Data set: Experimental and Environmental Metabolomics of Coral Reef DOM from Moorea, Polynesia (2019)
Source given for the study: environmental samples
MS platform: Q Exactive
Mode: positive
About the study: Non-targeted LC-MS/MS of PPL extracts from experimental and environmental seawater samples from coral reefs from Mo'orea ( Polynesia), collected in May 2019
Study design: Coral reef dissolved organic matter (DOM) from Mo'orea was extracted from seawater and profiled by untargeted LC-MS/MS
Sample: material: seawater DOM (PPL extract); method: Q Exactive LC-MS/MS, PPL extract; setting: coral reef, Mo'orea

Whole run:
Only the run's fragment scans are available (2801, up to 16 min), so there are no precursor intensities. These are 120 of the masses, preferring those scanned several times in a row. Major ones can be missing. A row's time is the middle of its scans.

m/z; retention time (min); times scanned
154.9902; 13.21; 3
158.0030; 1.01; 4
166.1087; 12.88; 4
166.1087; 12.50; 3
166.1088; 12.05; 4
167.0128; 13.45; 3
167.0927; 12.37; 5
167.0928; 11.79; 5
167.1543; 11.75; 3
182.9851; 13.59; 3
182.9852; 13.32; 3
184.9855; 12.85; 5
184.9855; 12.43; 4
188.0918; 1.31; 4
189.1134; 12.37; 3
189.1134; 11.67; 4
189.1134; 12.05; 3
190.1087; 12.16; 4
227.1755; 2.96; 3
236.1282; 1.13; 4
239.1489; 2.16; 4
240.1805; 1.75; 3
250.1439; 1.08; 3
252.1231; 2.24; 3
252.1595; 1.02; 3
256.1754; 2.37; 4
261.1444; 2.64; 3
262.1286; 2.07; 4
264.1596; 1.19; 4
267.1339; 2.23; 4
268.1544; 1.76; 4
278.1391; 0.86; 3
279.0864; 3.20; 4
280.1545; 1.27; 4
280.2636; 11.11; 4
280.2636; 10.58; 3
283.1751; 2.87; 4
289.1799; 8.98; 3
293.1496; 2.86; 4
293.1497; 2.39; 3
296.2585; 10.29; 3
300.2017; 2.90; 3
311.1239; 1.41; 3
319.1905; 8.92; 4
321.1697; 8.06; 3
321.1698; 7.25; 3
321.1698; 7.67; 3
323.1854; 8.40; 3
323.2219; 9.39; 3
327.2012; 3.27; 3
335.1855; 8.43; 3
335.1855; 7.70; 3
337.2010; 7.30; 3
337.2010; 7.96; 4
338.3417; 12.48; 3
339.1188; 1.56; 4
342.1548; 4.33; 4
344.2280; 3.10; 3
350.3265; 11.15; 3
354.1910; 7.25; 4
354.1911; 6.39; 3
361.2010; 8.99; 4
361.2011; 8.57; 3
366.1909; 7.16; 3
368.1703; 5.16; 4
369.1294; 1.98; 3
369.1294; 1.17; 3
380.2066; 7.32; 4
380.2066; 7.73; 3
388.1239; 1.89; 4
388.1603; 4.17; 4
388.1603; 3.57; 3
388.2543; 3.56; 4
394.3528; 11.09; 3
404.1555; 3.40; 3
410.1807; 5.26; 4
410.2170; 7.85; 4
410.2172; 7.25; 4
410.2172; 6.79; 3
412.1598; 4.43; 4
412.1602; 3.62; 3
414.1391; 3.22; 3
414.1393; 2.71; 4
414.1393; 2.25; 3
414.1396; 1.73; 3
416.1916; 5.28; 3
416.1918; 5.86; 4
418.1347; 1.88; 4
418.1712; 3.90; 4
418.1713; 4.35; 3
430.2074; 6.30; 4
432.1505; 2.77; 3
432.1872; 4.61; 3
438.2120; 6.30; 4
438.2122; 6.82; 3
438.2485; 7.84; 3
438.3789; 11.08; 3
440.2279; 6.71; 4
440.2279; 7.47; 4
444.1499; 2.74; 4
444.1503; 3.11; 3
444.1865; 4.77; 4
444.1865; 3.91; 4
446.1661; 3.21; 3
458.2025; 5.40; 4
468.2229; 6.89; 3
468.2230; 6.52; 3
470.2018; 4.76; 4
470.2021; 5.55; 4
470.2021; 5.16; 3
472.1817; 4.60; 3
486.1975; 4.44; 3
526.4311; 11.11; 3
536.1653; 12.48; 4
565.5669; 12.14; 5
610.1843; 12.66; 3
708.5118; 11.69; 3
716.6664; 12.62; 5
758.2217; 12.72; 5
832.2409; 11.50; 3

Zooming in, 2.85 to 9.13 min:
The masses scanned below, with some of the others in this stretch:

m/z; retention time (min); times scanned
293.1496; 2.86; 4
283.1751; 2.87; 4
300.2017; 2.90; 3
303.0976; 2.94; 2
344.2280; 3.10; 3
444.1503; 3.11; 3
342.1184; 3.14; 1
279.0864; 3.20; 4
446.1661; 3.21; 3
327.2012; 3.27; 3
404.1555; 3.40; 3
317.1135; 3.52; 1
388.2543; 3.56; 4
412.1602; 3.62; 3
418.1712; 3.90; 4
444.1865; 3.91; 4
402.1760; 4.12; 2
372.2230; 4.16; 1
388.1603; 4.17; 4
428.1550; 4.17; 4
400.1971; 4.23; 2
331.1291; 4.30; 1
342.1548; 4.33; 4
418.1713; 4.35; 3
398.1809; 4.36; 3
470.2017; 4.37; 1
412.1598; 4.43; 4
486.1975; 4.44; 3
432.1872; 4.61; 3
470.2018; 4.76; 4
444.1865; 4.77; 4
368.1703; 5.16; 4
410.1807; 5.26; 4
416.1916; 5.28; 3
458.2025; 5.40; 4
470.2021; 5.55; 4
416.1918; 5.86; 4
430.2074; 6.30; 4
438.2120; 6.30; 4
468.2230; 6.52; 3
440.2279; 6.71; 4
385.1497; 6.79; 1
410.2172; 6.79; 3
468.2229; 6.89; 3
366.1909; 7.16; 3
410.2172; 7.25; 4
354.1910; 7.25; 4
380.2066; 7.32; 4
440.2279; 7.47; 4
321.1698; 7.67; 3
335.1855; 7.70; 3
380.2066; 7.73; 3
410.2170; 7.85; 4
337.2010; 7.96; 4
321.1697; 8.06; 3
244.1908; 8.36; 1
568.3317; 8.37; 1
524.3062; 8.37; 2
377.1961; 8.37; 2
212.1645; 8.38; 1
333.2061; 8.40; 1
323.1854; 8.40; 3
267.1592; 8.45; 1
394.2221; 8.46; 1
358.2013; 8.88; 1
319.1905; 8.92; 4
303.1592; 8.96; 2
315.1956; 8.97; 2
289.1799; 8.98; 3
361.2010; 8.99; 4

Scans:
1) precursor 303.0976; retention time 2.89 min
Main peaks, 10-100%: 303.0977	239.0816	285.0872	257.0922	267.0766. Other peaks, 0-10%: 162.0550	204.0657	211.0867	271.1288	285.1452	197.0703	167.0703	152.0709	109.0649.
Ion formula C15H15N2O5+; adduct and structure open. Estimated probability 1.00.
Annotated peaks: 162.0550 C9H8NO2+; 167.0703 C9H11O3+; 197.0703 C12H9N2O+; 204.0657 C11H10NO3+ (loss of C4H5NO2); 211.0867 C13H11N2O+ (loss of C2H4O4); 239.0816 C14H11N2O2+ (loss of CH2O2 + H2O); 257.0922 C14H13N2O3+ (loss of CH2O2); 267.0766 C15H11N2O3+ (loss of 2 H2O); 285.0872 C15H13N2O4+ (loss of H2O); 303.0977 precursor

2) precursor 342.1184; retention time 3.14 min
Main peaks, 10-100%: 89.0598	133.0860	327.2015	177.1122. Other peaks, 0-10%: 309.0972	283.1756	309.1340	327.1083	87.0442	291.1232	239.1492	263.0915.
Ion formula C15H20NO8+; adduct and structure open. This ion alone may not settle the call. Estimated probability 0.97.
Annotated peaks: 89.0598 C4H9O2+; 133.0860 C6H13O3+

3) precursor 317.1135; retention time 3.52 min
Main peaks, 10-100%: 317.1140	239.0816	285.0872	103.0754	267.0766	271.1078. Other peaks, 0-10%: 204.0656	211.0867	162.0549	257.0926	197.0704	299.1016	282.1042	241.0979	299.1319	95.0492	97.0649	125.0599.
C16H17N2O5+; most likely C16H16N2O5 as [M+H]+. No structure assigned. Estimated probability 0.85.
Annotated peaks: 103.0754 C5H11O2+; 162.0549 C9H8NO2+; 197.0704 C12H9N2O+; 204.0656 C11H10NO3+; 211.0867 C13H11N2O+; 239.0816 C14H11N2O2+ (loss of C2H6O3); 257.0926 C14H13N2O3+ (loss of C2H4O2); 267.0766 C15H11N2O3+; 271.1078 C15H15N2O3+ (loss of CH2O2); 285.0872 C15H13N2O4+ (loss of CH4O); 317.1140 precursor

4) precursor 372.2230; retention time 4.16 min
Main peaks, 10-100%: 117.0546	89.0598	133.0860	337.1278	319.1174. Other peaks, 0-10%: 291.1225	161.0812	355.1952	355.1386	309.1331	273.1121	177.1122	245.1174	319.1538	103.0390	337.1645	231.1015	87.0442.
[M+NH4]+ of C15H30O9; a weak lead is COC(=O)COCCOCCOCCOCCOCCOCCO or something close to it. Estimated probability 0.52. Class: Carboxylic acids and derivatives.
Possible structures for C15H30O9 [M+NH4]+ (probability): COC(=O)COCCOCCOCCOCCOCCOCCO (17%); O=C(O)CCOCCOCCOCCOCCOCCOCCO (4%); other (79%)
Annotated peaks: 89.0598 C4H9O2+; 117.0546 C5H9O3+; 133.0860 C6H13O3+; 161.0812 C7H13O4+; 177.1122 C8H17O4+

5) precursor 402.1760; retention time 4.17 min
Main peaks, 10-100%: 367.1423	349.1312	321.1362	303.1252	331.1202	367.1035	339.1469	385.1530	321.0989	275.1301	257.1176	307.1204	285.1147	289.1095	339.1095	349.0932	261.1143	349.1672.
Ion formula C18H28NO9+; adduct and structure open. This scan alone may not settle the call.

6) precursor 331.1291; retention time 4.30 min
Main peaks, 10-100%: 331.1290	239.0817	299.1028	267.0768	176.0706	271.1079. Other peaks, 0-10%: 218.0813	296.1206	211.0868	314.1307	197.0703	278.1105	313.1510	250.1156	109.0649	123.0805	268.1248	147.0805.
Tentative composition C17H19N2O5+. Estimated probability 0.57.
Annotated peaks: 109.0649 C7H9O+; 123.0805 C8H11O+; 147.0805 C10H11O+; 176.0706 C10H10NO2+; 197.0703 C12H9N2O+; 211.0868 C13H11N2O+; 218.0813 C12H12NO3+; 239.0817 C14H11N2O2+ (loss of C3H8O3); 267.0768 C15H11N2O3+; 271.1079 C15H15N2O3+ (loss of C2H4O2); 299.1028 C16H15N2O4+ (loss of CH4O); 331.1290 precursor

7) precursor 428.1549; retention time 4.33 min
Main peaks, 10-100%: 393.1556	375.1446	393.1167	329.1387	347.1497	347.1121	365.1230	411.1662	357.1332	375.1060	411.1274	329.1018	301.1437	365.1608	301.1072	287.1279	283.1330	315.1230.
C19H26NO10+; most likely C19H22O10 as [M+NH4]+. No structure assigned. Estimated probability 0.92.
Annotated peaks: 283.1330 C18H19O3+; 287.1279 C17H19O4+; 301.1072 C17H17O5+; 301.1437 C18H21O4+; 315.1230 C18H19O5+; 329.1018 C18H17O6+; 347.1121 C18H19O7+; 365.1230 C18H21O8+ (loss of CH5NO2)

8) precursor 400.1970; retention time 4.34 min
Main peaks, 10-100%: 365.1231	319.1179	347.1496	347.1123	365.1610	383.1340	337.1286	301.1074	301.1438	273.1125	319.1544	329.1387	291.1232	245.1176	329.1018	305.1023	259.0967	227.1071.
C19H30NO8+; most likely C19H26O8 as [M+NH4]+. No structure assigned. Estimated probability 0.96.
Annotated peaks: 273.1125 C16H17O4+; 291.1232 C16H19O5+; 301.1074 C17H17O5+; 301.1438 C18H21O4+; 305.1023 C16H17O6+; 319.1179 C17H19O6+; 319.1544 C18H23O5+; 329.1387 C19H21O5+; 337.1286 C17H21O7+; 347.1496 C19H23O6+ (loss of 2 H2O + NH3)

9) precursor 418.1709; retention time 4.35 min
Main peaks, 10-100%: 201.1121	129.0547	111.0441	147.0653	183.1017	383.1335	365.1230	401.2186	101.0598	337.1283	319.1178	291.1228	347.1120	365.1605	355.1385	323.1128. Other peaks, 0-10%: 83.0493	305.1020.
C18H28NO10+; most likely C18H24O10 as [M+NH4]+. No structure assigned. This scan alone may not settle the call. Estimated probability 0.87.
Annotated peaks: 83.0493 C5H7O+; 101.0598 C5H9O2+; 111.0441 C6H7O2+; 129.0547 C6H9O3+; 147.0653 C6H11O4+; 183.1017 C10H15O3+; 201.1121 C10H17O4+; 291.1228 C16H19O5+; 305.1020 C16H17O6+; 319.1178 C17H19O6+; 323.1128 C16H19O7+; 337.1283 C17H21O7+; 347.1120 C18H19O7+; 355.1385 C17H23O8+ (loss of CH5NO2); 365.1230 C18H21O8+ (loss of 2 H2O + NH3); 383.1335 C18H23O9+ (loss of H2O + NH3)

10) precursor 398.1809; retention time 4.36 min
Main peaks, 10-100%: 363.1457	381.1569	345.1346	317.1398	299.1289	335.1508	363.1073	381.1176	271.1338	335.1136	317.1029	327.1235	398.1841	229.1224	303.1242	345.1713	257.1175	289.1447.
C19H28NO8+; most likely C19H24O8 as [M+NH4]+. No structure assigned.

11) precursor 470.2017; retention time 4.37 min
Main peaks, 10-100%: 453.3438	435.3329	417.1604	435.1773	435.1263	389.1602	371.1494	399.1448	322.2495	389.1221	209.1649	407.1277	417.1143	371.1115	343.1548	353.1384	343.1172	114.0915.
C22H32NO10+; most likely C22H28O10 as [M+NH4]+. No structure assigned.

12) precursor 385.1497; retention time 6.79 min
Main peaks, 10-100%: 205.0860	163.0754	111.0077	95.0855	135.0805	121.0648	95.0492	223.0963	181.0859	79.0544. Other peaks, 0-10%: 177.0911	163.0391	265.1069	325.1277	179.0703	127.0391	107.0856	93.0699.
C18H25O9+; most likely C18H24O9 as [M+H]+. No structure assigned. Estimated probability 0.97.
Annotated peaks: 79.0544 C6H7+; 93.0699 C7H9+; 95.0492 C6H7O+; 95.0855 C7H11+; 107.0856 C8H11+; 111.0077 C5H3O3+; 121.0648 C8H9O+; 127.0391 C6H7O3+; 135.0805 C9H11O+; 163.0391 C9H7O3+; 163.0754 C10H11O2+; 177.0911 C11H13O2+; 179.0703 C10H11O3+; 181.0859 C10H13O3+; 205.0860 C12H13O3+; 223.0963 C12H15O4+; 265.1069 C14H17O5+; 325.1277 C16H21O7+ (loss of C2H4O2)

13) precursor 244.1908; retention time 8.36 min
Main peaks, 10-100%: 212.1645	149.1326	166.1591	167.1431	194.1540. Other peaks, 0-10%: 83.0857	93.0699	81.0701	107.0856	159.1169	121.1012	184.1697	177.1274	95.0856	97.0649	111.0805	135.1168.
Ion formula C13H26NO3+; adduct and structure open. Estimated probability 1.00. Class: Fatty Acyls.
Annotated peaks: 81.0701 C6H9+; 83.0857 C6H11+; 93.0699 C7H9+; 107.0856 C8H11+; 121.1012 C9H13+; 149.1326 C11H17+; 159.1169 C12H15+; 166.1591 C11H20N+ (loss of C2H6O3); 167.1431 C11H19O+ (loss of C2H7NO2); 177.1274 C12H17O+; 184.1697 C11H22NO+ (loss of C2H4O2); 194.1540 C12H20NO+; 212.1645 C12H22NO2+ (loss of CH4O)

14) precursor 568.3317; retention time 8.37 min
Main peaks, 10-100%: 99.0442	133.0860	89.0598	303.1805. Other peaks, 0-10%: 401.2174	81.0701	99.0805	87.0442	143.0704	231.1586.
C26H50NO12+; most likely C26H46O12 as [M+NH4]+. No structure assigned. Estimated probability 0.98. Class: Carboxylic acids and derivatives.
Annotated peaks: 81.0701 C6H9+; 87.0442 C4H7O2+; 89.0598 C4H9O2+; 99.0442 C5H7O2+; 99.0805 C6H11O+; 133.0860 C6H13O3+; 143.0704 C7H11O3+; 303.1805 C15H27O6+

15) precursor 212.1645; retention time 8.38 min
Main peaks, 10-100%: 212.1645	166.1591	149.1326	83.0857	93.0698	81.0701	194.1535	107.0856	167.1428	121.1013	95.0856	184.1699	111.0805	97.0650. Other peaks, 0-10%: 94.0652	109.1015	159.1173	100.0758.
Ion formula C12H22NO2+; adduct and structure open. Estimated probability 1.00.
Annotated peaks: 81.0701 C6H9+; 83.0857 C6H11+; 93.0698 C7H9+; 94.0652 C6H8N+; 95.0856 C7H11+; 97.0650 C6H9O+; 100.0758 C5H10NO+; 107.0856 C8H11+; 109.1015 C8H13+; 111.0805 C7H11O+; 121.1013 C9H13+ (loss of C3H9NO2); 149.1326 C11H17+ (loss of CH5NO2); 159.1173 C12H15+ (loss of 2 H2O + NH3); 166.1591 C11H20N+ (loss of CH2O2); 167.1428 C11H19O+ (loss of CH3NO); 184.1699 C11H22NO+ (loss of CO); 194.1535 C12H20NO+ (loss of H2O); 212.1645 precursor

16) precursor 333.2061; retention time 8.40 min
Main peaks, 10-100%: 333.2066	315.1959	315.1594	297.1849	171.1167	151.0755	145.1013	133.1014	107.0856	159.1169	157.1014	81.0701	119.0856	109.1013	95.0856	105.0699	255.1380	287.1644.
Ion formula C20H29O4+; adduct and structure open. Estimated probability 1.00.
Annotated peaks: 81.0701 C6H9+; 95.0856 C7H11+; 105.0699 C8H9+; 107.0856 C8H11+; 109.1013 C8H13+; 119.0856 C9H11+; 133.1014 C10H13+; 145.1013 C11H13+; 151.0755 C9H11O2+; 157.1014 C12H13+; 159.1169 C12H15+; 171.1167 C13H15+; 255.1380 C17H19O2+; 287.1644 C18H23O3+ (loss of C2H6O); 297.1849 C20H25O2+ (loss of 2 H2O); 315.1959 C20H27O3+ (loss of H2O); 333.2066 precursor

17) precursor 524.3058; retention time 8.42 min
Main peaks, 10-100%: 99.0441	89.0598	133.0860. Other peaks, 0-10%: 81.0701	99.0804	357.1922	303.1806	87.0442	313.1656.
C24H46NO11+; most likely C24H42O11 as [M+NH4]+. No structure assigned. Estimated probability 0.95.
Annotated peaks: 81.0701 C6H9+; 87.0442 C4H7O2+; 89.0598 C4H9O2+; 99.0441 C5H7O2+; 99.0804 C6H11O+; 133.0860 C6H13O3+; 303.1806 C15H27O6+

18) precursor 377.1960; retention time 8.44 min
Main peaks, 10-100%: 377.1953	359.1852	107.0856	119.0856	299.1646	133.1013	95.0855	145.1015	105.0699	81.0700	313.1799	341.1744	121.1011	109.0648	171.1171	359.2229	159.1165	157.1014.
Ion formula C21H29O6+; adduct and structure open. Estimated probability 1.00.
Annotated peaks: 81.0700 C6H9+; 95.0855 C7H11+; 105.0699 C8H9+; 107.0856 C8H11+; 109.0648 C7H9O+; 119.0856 C9H11+; 121.1011 C9H13+; 133.1013 C10H13+; 145.1015 C11H13+; 157.1014 C12H13+; 159.1165 C12H15+; 171.1171 C13H15+; 299.1646 C19H23O3+ (loss of C2H6O3); 313.1799 C20H25O3+ (loss of CH2O2 + H2O); 341.1744 C21H25O4+ (loss of 2 H2O); 359.1852 C21H27O5+ (loss of H2O); 377.1953 precursor

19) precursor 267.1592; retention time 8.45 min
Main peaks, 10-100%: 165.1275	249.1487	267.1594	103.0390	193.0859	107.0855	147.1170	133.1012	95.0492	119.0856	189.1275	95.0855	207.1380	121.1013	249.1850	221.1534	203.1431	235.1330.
Ion formula C15H23O4+; adduct and structure open. Estimated probability 1.00.
Annotated peaks: 95.0492 C6H7O+; 95.0855 C7H11+; 103.0390 C4H7O3+; 107.0855 C8H11+; 119.0856 C9H11+; 121.1013 C9H13+; 133.1012 C10H13+; 147.1170 C11H15+; 165.1275 C11H17O+; 189.1275 C13H17O+ (loss of C2H6O3); 193.0859 C11H13O3+ (loss of C4H10O); 203.1431 C14H19O+ (loss of CH2O2 + H2O); 207.1380 C13H19O2+ (loss of C2H4O2); 221.1534 C14H21O2+ (loss of CH2O2); 235.1330 C14H19O3+ (loss of CH4O); 249.1487 C15H21O3+ (loss of H2O); 267.1594 precursor

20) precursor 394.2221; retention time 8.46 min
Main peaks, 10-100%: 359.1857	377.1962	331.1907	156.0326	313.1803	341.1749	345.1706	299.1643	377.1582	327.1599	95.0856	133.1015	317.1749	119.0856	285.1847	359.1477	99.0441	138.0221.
C21H32NO6+; most likely C21H28O6 as [M+NH4]+. No structure assigned. Estimated probability 0.95.
Annotated peaks: 95.0856 C7H11+; 99.0441 C5H7O2+; 119.0856 C9H11+; 133.1015 C10H13+; 285.1847 C19H25O2+; 299.1643 C19H23O3+; 313.1803 C20H25O3+; 317.1749 C19H25O4+ (loss of C2H7NO2); 327.1599 C20H23O4+; 331.1907 C20H27O4+ (loss of CH5NO2); 341.1749 C21H25O4+ (loss of 2 H2O + NH3); 345.1706 C20H25O5+; 359.1857 C21H27O5+ (loss of H2O + NH3); 377.1962 C21H29O6+ (loss of NH3)

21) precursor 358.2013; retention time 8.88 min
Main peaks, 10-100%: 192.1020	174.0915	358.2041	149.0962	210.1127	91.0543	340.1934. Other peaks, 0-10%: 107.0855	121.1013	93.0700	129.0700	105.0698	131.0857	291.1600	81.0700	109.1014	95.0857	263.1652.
Ion formula C21H28NO4+; adduct and structure open. Estimated probability 0.99.
Annotated peaks: 81.0700 C6H9+; 91.0543 C7H7+; 93.0700 C7H9+; 95.0857 C7H11+; 105.0698 C8H9+; 107.0855 C8H11+; 109.1014 C8H13+; 121.1013 C9H13+; 129.0700 C10H9+; 131.0857 C10H11+; 149.0962 C10H13O+; 174.0915 C11H12NO+; 192.1020 C11H14NO2+; 210.1127 C11H16NO3+; 263.1652 C16H23O3+ (loss of C5H5NO); 291.1600 C17H23O4+ (loss of C4H5N); 358.2041 precursor

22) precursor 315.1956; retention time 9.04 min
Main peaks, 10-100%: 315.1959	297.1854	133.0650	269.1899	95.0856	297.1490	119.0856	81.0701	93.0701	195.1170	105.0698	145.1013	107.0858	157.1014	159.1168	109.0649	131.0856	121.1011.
Ion formula C20H27O3+; adduct and structure open. Estimated probability 1.00.
Annotated peaks: 81.0701 C6H9+; 93.0701 C7H9+; 95.0856 C7H11+; 105.0698 C8H9+; 107.0858 C8H11+; 109.0649 C7H9O+; 119.0856 C9H11+; 121.1011 C9H13+; 131.0856 C10H11+; 133.0650 C9H9O+; 145.1013 C11H13+; 157.1014 C12H13+; 159.1168 C12H15+; 195.1170 C15H15+; 269.1899 C19H25O+ (loss of CH2O2); 297.1854 C20H25O2+ (loss of H2O); 315.1959 precursor

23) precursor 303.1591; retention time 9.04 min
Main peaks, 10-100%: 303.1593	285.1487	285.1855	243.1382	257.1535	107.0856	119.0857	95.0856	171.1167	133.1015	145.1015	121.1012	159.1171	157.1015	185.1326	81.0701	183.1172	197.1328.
Ion formula C18H23O4+; adduct and structure open. Estimated probability 1.00.
Annotated peaks: 81.0701 C6H9+; 95.0856 C7H11+; 107.0856 C8H11+; 119.0857 C9H11+; 121.1012 C9H13+; 133.1015 C10H13+; 145.1015 C11H13+; 157.1015 C12H13+; 159.1171 C12H15+; 171.1167 C13H15+; 183.1172 C14H15+; 185.1326 C14H17+; 197.1328 C15H17+; 243.1382 C16H19O2+ (loss of C2H4O2); 257.1535 C17H21O2+ (loss of CH2O2); 285.1487 C18H21O3+ (loss of H2O); 303.1593 precursor

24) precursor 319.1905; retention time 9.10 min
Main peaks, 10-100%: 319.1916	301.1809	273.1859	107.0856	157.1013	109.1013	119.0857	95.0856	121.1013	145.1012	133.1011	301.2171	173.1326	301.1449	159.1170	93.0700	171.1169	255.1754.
Level 3: related to the [M+H]+ ion of parthenolide, C=C1C(=O)OC2C1CCC(C)=CCCC1(C)OC21, with +C4H6O (+70.0419 Da). Ion C19H27O4+, neutral C19H26O4. The link is tentative.
Annotated peaks: 93.0700 C7H9+; 95.0856 C7H11+; 107.0856 C8H11+; 109.1013 C8H13+; 119.0857 C9H11+; 121.1013 C9H13+; 133.1011 C10H13+; 145.1012 C11H13+; 157.1013 C12H13+; 159.1170 C12H15+; 171.1169 C13H15+; 255.1754 C18H23O+ (loss of CH2O2 + H2O); 273.1859 C18H25O2+ (loss of CH2O2); 301.1809 C19H25O3+ (loss of H2O); 319.1916 precursor

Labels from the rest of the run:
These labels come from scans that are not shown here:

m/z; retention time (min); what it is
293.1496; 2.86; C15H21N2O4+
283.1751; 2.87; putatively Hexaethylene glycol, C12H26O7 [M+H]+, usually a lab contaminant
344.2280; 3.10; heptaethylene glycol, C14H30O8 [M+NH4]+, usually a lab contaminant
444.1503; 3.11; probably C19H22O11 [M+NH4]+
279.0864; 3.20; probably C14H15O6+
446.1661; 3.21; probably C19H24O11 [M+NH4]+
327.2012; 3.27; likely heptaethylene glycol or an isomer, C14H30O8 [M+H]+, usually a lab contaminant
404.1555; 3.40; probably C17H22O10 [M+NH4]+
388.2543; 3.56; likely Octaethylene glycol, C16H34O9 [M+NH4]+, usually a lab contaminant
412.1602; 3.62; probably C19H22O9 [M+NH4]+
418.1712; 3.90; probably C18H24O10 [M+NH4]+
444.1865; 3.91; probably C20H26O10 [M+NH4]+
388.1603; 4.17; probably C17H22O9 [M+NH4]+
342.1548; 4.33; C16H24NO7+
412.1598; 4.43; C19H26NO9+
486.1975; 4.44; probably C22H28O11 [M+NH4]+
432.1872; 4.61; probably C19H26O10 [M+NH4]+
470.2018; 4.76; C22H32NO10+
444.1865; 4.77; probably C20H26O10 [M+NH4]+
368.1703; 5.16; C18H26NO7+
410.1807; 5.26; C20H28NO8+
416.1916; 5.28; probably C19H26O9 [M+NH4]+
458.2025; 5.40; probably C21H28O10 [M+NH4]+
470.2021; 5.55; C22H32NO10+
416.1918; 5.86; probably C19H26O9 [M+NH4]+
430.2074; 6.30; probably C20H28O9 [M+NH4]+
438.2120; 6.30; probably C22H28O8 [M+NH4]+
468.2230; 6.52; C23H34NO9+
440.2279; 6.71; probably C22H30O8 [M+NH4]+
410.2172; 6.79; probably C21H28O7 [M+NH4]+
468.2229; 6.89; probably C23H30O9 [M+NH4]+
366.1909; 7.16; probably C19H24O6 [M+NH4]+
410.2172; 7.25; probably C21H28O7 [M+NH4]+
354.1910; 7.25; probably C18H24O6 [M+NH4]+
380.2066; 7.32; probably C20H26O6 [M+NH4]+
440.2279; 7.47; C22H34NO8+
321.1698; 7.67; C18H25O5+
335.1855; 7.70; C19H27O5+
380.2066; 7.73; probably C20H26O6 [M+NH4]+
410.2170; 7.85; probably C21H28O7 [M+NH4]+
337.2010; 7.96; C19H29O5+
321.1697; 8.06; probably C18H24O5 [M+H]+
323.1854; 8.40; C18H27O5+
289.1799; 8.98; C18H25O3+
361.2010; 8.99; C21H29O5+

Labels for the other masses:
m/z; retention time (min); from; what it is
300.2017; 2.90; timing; probably [M+NH4]+ of the molecule that gives 283.1751 (putatively Hexaethylene glycol), usually a lab contaminant
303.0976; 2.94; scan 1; C15H15N2O5+
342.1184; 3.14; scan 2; probably C15H20NO8+
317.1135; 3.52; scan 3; probably C16H16N2O5 [M+H]+
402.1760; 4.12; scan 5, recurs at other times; probably C18H28NO9+ (perhaps background, or a peak's tail)
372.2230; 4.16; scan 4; tentatively COC(=O)COCCOCCOCCOCCOCCOCCO or an isomer, C15H30O9 [M+NH4]+, usually a lab contaminant
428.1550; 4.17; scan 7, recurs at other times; probably C19H22O10 [M+NH4]+ (perhaps background, or a peak's tail)
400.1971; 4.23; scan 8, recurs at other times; probably C19H26O8 [M+NH4]+ (perhaps background, or a peak's tail)
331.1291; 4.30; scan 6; tentatively C17H19N2O5+
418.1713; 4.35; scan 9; probably C18H24O10 [M+NH4]+
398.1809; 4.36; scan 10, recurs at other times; probably C19H24O8 [M+NH4]+ (perhaps background, or a peak's tail)
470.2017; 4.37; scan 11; probably C22H28O10 [M+NH4]+
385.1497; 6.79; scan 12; probably C18H24O9 [M+H]+
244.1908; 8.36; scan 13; C13H26NO3+
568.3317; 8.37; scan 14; probably C26H46O12 [M+NH4]+, in a PEG-type series, so probably a contaminant
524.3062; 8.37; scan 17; probably C24H42O11 [M+NH4]+, in a PEG-type series, so probably a contaminant
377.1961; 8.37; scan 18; C21H29O6+
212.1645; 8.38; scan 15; C12H22NO2+
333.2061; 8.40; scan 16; C20H29O4+
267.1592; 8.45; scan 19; C15H23O4+
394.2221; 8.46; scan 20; probably C21H28O6 [M+NH4]+
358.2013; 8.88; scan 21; C21H28NO4+
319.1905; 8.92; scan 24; probably C19H26O4 [M+H]+
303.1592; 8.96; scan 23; C18H23O4+
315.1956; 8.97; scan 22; C20H27O3+

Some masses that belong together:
- At 2.87 min, 2 masses probably come from one molecule, putatively Hexaethylene glycol (C12H26O7), usually a lab contaminant: 283.1751 [M+H]+ and 300.2017 [M+NH4]+.